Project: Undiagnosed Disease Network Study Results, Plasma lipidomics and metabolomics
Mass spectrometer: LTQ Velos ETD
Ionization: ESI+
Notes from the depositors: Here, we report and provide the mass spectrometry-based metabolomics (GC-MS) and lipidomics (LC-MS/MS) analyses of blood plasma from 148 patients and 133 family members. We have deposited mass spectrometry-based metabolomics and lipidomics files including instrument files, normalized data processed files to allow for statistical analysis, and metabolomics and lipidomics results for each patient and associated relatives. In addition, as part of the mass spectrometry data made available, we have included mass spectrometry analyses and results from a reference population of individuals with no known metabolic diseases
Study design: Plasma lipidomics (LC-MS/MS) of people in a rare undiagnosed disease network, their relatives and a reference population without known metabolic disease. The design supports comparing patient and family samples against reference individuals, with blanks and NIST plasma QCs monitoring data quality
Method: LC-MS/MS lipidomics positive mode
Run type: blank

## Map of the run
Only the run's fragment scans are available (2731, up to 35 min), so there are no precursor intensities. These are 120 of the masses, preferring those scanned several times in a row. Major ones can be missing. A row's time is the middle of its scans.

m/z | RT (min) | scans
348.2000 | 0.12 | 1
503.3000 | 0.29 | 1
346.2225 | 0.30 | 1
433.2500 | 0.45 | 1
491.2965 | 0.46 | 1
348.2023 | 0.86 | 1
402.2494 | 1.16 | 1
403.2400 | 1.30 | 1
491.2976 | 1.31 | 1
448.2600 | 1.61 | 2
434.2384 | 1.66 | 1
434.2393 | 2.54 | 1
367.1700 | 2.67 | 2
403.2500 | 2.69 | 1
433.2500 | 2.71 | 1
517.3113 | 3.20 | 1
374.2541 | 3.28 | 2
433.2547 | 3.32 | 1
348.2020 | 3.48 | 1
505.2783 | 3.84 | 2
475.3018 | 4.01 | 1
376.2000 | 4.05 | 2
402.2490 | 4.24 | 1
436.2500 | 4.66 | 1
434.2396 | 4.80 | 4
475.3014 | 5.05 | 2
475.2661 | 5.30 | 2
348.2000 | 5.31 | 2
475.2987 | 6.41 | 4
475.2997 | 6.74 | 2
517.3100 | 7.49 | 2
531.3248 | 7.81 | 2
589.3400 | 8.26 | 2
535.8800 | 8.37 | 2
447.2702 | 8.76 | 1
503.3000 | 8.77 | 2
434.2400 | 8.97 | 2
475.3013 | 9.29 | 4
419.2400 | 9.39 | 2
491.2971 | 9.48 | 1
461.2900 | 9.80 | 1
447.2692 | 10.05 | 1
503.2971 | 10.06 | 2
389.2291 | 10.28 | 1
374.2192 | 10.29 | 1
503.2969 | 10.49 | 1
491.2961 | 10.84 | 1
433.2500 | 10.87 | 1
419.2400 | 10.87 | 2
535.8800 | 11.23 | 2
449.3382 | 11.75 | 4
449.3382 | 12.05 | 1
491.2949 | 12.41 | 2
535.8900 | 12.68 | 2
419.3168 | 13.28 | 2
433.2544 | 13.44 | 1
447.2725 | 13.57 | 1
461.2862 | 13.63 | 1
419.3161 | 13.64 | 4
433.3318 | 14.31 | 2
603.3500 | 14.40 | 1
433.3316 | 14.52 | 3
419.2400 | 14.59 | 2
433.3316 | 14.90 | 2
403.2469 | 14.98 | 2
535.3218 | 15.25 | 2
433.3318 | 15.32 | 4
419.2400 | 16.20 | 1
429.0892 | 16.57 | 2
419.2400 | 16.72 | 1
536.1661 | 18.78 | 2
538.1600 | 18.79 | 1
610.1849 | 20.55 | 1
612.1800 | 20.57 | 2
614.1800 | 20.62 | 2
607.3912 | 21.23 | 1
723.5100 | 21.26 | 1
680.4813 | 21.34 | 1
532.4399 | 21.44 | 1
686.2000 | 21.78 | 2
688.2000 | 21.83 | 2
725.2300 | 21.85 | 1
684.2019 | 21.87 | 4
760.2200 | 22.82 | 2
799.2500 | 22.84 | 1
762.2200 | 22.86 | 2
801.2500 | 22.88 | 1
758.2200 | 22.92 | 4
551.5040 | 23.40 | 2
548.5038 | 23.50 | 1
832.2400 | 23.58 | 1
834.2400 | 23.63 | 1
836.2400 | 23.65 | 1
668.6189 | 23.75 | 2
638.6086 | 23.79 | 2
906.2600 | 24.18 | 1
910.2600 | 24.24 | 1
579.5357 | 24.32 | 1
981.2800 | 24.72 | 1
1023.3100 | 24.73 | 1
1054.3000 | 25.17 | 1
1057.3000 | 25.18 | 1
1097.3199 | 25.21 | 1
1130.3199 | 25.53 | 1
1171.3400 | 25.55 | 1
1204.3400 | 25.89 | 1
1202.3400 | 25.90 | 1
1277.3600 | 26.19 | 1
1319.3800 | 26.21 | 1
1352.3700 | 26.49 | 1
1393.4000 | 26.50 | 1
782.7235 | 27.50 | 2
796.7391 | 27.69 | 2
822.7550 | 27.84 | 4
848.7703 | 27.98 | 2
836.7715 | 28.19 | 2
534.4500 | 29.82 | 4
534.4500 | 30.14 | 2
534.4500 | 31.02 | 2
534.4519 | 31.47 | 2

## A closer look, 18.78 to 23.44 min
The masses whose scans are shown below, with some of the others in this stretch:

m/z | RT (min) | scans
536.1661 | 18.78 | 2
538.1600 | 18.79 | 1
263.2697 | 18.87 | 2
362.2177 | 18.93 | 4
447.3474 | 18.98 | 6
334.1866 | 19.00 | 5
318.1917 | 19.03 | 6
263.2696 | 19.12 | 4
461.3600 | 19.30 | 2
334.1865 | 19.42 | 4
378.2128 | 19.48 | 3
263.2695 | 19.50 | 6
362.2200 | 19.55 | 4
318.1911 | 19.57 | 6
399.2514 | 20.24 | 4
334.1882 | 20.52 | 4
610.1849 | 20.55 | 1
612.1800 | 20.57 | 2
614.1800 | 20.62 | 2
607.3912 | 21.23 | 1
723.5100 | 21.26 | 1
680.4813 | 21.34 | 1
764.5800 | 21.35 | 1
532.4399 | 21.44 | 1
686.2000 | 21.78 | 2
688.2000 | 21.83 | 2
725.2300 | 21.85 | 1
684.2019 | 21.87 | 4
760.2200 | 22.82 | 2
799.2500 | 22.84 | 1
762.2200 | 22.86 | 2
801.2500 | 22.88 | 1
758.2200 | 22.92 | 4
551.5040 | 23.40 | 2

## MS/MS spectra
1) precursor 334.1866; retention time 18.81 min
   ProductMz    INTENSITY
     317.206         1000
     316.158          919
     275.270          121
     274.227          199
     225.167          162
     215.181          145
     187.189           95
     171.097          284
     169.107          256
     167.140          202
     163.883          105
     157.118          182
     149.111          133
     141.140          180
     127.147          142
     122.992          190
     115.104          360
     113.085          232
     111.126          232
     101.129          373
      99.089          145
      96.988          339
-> Tentative composition C15H28NO7+. A better scan would help confirm this.

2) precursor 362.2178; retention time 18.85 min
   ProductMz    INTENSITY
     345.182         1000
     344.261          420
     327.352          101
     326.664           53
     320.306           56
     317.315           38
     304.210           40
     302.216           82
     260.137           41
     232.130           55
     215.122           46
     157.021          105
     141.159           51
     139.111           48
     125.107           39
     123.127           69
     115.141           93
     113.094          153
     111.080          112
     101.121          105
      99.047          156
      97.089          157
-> Composition C17H32NO7+; not identified further. A better scan would help confirm this.

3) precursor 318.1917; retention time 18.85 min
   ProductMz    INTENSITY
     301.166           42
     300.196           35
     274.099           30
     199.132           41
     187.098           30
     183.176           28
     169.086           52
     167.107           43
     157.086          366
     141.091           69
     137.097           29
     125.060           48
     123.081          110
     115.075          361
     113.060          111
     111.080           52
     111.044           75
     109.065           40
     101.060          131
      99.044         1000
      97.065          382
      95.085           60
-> Ion C15H28NO6+, likely [M+NH4]+ of C15H24O6; structure open. Confidence 0.87.
Possible structures for C15H24O6 [M+NH4]+ (probability):
CC=COC1C(C2COC(C)(C)O2)OC2OC(C)(C)OC21, p=11%
something else, p=89%
Assigned peaks:
95.085 = C7H11+
97.065 = C6H9O+
99.044 = C5H7O2+
101.060 = C5H9O2+
109.065 = C7H9O+
111.044 = C6H7O2+
111.080 = C7H11O+
113.060 = C6H9O2+
115.075 = C6H11O2+
123.081 = C8H11O+
125.060 = C7H9O2+
141.091 = C8H13O2+
157.086 = C8H13O3+
167.107 = C10H15O2+
169.086 = C9H13O3+
199.132 = C11H19O3+

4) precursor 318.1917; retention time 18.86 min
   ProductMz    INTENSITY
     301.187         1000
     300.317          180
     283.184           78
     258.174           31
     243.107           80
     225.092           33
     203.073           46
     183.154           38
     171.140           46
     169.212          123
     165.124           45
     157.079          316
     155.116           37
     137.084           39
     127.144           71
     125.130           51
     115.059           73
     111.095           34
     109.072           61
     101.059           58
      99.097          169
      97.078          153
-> Composition C15H28NO6+; not identified further. A better scan would help confirm this.

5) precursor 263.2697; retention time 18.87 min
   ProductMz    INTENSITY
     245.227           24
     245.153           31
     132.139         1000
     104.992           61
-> Tentative composition C14H35N2O2+. Confidence 0.74.
Assigned peaks:
132.139 = C7H18NO+

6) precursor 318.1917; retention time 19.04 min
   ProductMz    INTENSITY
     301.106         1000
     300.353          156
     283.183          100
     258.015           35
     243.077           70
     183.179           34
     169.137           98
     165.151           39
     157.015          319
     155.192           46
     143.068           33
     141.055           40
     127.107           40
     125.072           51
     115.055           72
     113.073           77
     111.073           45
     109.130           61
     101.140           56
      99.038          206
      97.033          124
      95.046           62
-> Composition C15H28NO6+; not identified further. A better scan would help confirm this. Some main peaks are unassigned, so the spectrum may be mixed.

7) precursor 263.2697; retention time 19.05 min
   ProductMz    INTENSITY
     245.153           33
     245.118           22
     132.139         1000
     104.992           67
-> Tentative composition C14H35N2O2+. Confidence 0.74.
Assigned peaks:
132.139 = C7H18NO+

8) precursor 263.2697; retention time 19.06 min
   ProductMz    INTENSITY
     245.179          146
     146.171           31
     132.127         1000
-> Tentative composition C14H35N2O2+. A better scan would help confirm this. Confidence 0.72.

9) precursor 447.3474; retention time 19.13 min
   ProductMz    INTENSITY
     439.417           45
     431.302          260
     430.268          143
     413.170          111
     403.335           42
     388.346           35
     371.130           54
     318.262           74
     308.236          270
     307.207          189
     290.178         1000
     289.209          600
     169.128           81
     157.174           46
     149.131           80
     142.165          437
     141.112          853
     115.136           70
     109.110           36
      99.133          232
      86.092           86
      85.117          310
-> Tentative composition C28H47O4+. A better scan would help confirm this. Some main peaks are unassigned, so the spectrum may be mixed.

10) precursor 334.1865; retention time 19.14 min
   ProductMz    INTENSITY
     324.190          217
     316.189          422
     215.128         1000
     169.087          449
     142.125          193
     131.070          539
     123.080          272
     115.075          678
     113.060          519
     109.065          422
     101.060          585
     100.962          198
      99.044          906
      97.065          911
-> Small ions: 131.070 C6H11O3+, 123.080 C8H11O+, 115.075 C6H11O2+, 113.060 C6H9O2+, 109.065 C7H9O+, 101.060 C5H9O2+, 99.044 C5H7O2+, 97.065 C6H9O+. Tentative formulas, best first: C15H28NO7+, score 0.34.

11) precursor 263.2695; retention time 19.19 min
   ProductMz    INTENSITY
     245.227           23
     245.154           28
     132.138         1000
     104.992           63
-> Tentative composition C14H35N2O2+. Confidence 0.74.
Assigned peaks:
132.138 = C7H18NO+

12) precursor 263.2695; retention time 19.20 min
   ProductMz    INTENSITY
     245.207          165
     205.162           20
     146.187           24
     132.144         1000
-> Tentative composition C14H35N2O2+. A better scan would help confirm this. Some main peaks are unassigned, so the spectrum may be mixed.

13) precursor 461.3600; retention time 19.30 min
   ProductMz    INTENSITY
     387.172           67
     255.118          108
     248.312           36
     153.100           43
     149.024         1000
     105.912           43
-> Ion C29H49O4+, likely [M+H]+ of C29H48O4; structure open. Confidence 0.91. Likely class: Benzene and substituted derivatives.
Possible structures for C29H48O4 [M+H]+ (probability):
1-O-decyl 2-O-undecyl benzene-1,2-dicarboxylate, CCCCCCCCCCCOC(=O)c1ccccc1C(=O)OCCCCCCCCCC, p=16%
2-henicosoxycarbonylbenzoic acid, CCCCCCCCCCCCCCCCCCCCCOC(=O)c1ccccc1C(=O)O, p=10%
2-O-heptan-2-yl 1-O-tetradecyl benzene-1,2-dicarboxylate, CCCCCCCCCCCCCCOC(=O)c1ccccc1C(=O)OC(C)CCCCC, p=3%
something else, p=71%
Assigned peaks:
149.024 = C8H5O3+

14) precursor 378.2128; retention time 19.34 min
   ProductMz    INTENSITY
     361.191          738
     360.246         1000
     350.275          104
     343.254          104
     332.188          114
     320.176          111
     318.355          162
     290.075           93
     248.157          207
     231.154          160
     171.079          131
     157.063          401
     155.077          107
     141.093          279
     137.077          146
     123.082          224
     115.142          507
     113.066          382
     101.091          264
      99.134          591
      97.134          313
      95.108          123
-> Not annotated.

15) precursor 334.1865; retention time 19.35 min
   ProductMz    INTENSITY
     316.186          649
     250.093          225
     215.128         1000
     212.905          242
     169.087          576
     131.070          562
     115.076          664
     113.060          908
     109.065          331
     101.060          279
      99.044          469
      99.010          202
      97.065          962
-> Small ions: 131.070 C6H11O3+, 115.076 C6H11O2+, 113.060 C6H9O2+, 109.065 C7H9O+, 101.060 C5H9O2+, 99.044 C5H7O2+, 97.065 C6H9O+. Tentative formulas, best first: C15H28NO7+, score 0.12.

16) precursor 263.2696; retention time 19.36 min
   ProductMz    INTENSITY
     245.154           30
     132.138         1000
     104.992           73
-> Tentative composition C14H35N2O2+. Confidence 0.74.
Assigned peaks:
132.138 = C7H18NO+

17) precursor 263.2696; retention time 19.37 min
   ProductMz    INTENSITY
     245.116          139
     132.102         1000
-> Tentative composition C14H35N2O2+. A better scan would help confirm this. Confidence 0.73.
Assigned peaks:
132.102 = C6H14NO2+

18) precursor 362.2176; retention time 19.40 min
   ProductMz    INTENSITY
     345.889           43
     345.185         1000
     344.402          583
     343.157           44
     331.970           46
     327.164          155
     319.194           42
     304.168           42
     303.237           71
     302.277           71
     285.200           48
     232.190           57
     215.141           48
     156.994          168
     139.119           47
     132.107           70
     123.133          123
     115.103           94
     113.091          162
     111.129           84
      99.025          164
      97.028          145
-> Tentative composition C17H32NO7+. A better scan would help confirm this.

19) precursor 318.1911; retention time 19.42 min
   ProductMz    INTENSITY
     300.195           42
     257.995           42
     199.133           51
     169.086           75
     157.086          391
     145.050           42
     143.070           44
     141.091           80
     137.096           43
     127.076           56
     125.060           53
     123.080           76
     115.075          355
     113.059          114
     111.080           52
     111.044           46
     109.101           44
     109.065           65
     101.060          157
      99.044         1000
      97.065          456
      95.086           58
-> Ion C15H28NO6+, likely [M+NH4]+ of C15H24O6; structure open. Confidence 0.87.
Possible structures for C15H24O6 [M+NH4]+ (probability):
CC=COC1C(C2COC(C)(C)O2)OC2OC(C)(C)OC21, p=11%
something else, p=89%
Assigned peaks:
95.086 = C7H11+
97.065 = C6H9O+
99.044 = C5H7O2+
101.060 = C5H9O2+
109.065 = C7H9O+
109.101 = C8H13+
111.044 = C6H7O2+
111.080 = C7H11O+
113.059 = C6H9O2+
115.075 = C6H11O2+
123.080 = C8H11O+
125.060 = C7H9O2+
127.076 = C7H11O2+
137.096 = C9H13O+
141.091 = C8H13O2+
143.070 = C7H11O3+
145.050 = C6H9O4+
157.086 = C8H13O3+
169.086 = C9H13O3+
199.133 = C11H19O3+

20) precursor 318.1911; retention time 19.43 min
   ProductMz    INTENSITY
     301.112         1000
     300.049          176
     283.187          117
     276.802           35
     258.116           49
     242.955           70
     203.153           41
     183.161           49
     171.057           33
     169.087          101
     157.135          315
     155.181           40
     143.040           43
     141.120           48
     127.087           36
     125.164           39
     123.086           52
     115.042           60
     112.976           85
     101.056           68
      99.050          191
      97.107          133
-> Composition C15H28NO6+; not identified further. A better scan would help confirm this. Some main peaks are unassigned, so the spectrum may be mixed.

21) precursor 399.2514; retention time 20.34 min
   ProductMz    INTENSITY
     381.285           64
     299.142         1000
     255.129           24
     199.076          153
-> Composition C18H40O7P+; not identified further. A better scan would help confirm this. Some main peaks are unassigned, so the spectrum may be mixed.

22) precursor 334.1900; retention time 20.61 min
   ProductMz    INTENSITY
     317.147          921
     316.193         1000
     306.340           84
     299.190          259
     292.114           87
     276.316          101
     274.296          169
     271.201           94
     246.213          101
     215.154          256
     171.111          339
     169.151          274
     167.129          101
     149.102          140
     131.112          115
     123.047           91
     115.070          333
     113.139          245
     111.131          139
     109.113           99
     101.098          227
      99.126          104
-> Losses from the precursor: C8H13NO5 to 131.112. Small ions: 167.129 C8H15N4+.

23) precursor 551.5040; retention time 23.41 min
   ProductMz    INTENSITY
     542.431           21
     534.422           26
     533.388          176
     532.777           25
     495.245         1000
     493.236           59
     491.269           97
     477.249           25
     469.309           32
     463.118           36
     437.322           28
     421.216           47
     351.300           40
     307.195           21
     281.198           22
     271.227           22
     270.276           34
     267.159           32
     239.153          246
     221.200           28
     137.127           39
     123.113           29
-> Composition C35H67O4+; not identified further. A better scan would help confirm this.

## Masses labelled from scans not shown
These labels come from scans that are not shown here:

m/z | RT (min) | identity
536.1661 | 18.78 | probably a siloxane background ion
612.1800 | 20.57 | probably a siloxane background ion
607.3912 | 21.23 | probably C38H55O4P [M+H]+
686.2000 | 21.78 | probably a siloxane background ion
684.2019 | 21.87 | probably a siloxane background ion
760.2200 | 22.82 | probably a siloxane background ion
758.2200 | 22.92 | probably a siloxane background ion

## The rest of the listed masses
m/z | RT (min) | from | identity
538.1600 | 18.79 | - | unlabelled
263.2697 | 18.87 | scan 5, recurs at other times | tentatively C14H35N2O2+ (perhaps background, or a peak's tail)
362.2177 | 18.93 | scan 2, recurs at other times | probably C17H32NO7+ (perhaps background, or a peak's tail)
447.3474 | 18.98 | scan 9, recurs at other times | tentatively C28H47O4+ (the spectrum may be mixed) (perhaps background, or a peak's tail)
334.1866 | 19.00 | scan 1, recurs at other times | tentatively C15H28NO7+ (perhaps background, or a peak's tail)
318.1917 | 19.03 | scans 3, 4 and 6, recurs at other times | probably C15H24O6 [M+NH4]+ (perhaps background, or a peak's tail)
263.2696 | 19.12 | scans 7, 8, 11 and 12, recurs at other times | tentatively C14H35N2O2+ (perhaps background, or a peak's tail)
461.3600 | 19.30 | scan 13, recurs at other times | probably C29H48O4 [M+H]+ (perhaps background, or a peak's tail)
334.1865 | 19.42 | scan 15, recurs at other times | unlabelled (perhaps background, or a peak's tail)
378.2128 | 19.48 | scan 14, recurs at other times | unlabelled (perhaps background, or a peak's tail)
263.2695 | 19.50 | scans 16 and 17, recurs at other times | tentatively C14H35N2O2+ (perhaps background, or a peak's tail)
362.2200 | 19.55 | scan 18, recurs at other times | tentatively C17H32NO7+ (perhaps background, or a peak's tail)
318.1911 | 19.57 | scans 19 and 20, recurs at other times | probably C15H24O6 [M+NH4]+ (perhaps background, or a peak's tail)
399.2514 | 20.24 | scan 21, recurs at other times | probably C18H40O7P+ (the spectrum may be mixed) (perhaps background, or a peak's tail)
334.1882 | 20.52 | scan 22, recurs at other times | unlabelled (perhaps background, or a peak's tail)
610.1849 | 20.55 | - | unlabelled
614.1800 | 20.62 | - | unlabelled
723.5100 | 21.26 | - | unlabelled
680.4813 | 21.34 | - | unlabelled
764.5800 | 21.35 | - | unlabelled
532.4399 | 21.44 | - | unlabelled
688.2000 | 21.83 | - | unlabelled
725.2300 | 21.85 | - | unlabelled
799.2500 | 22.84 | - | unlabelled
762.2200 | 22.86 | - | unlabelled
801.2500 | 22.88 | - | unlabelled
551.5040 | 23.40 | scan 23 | probably C35H67O4+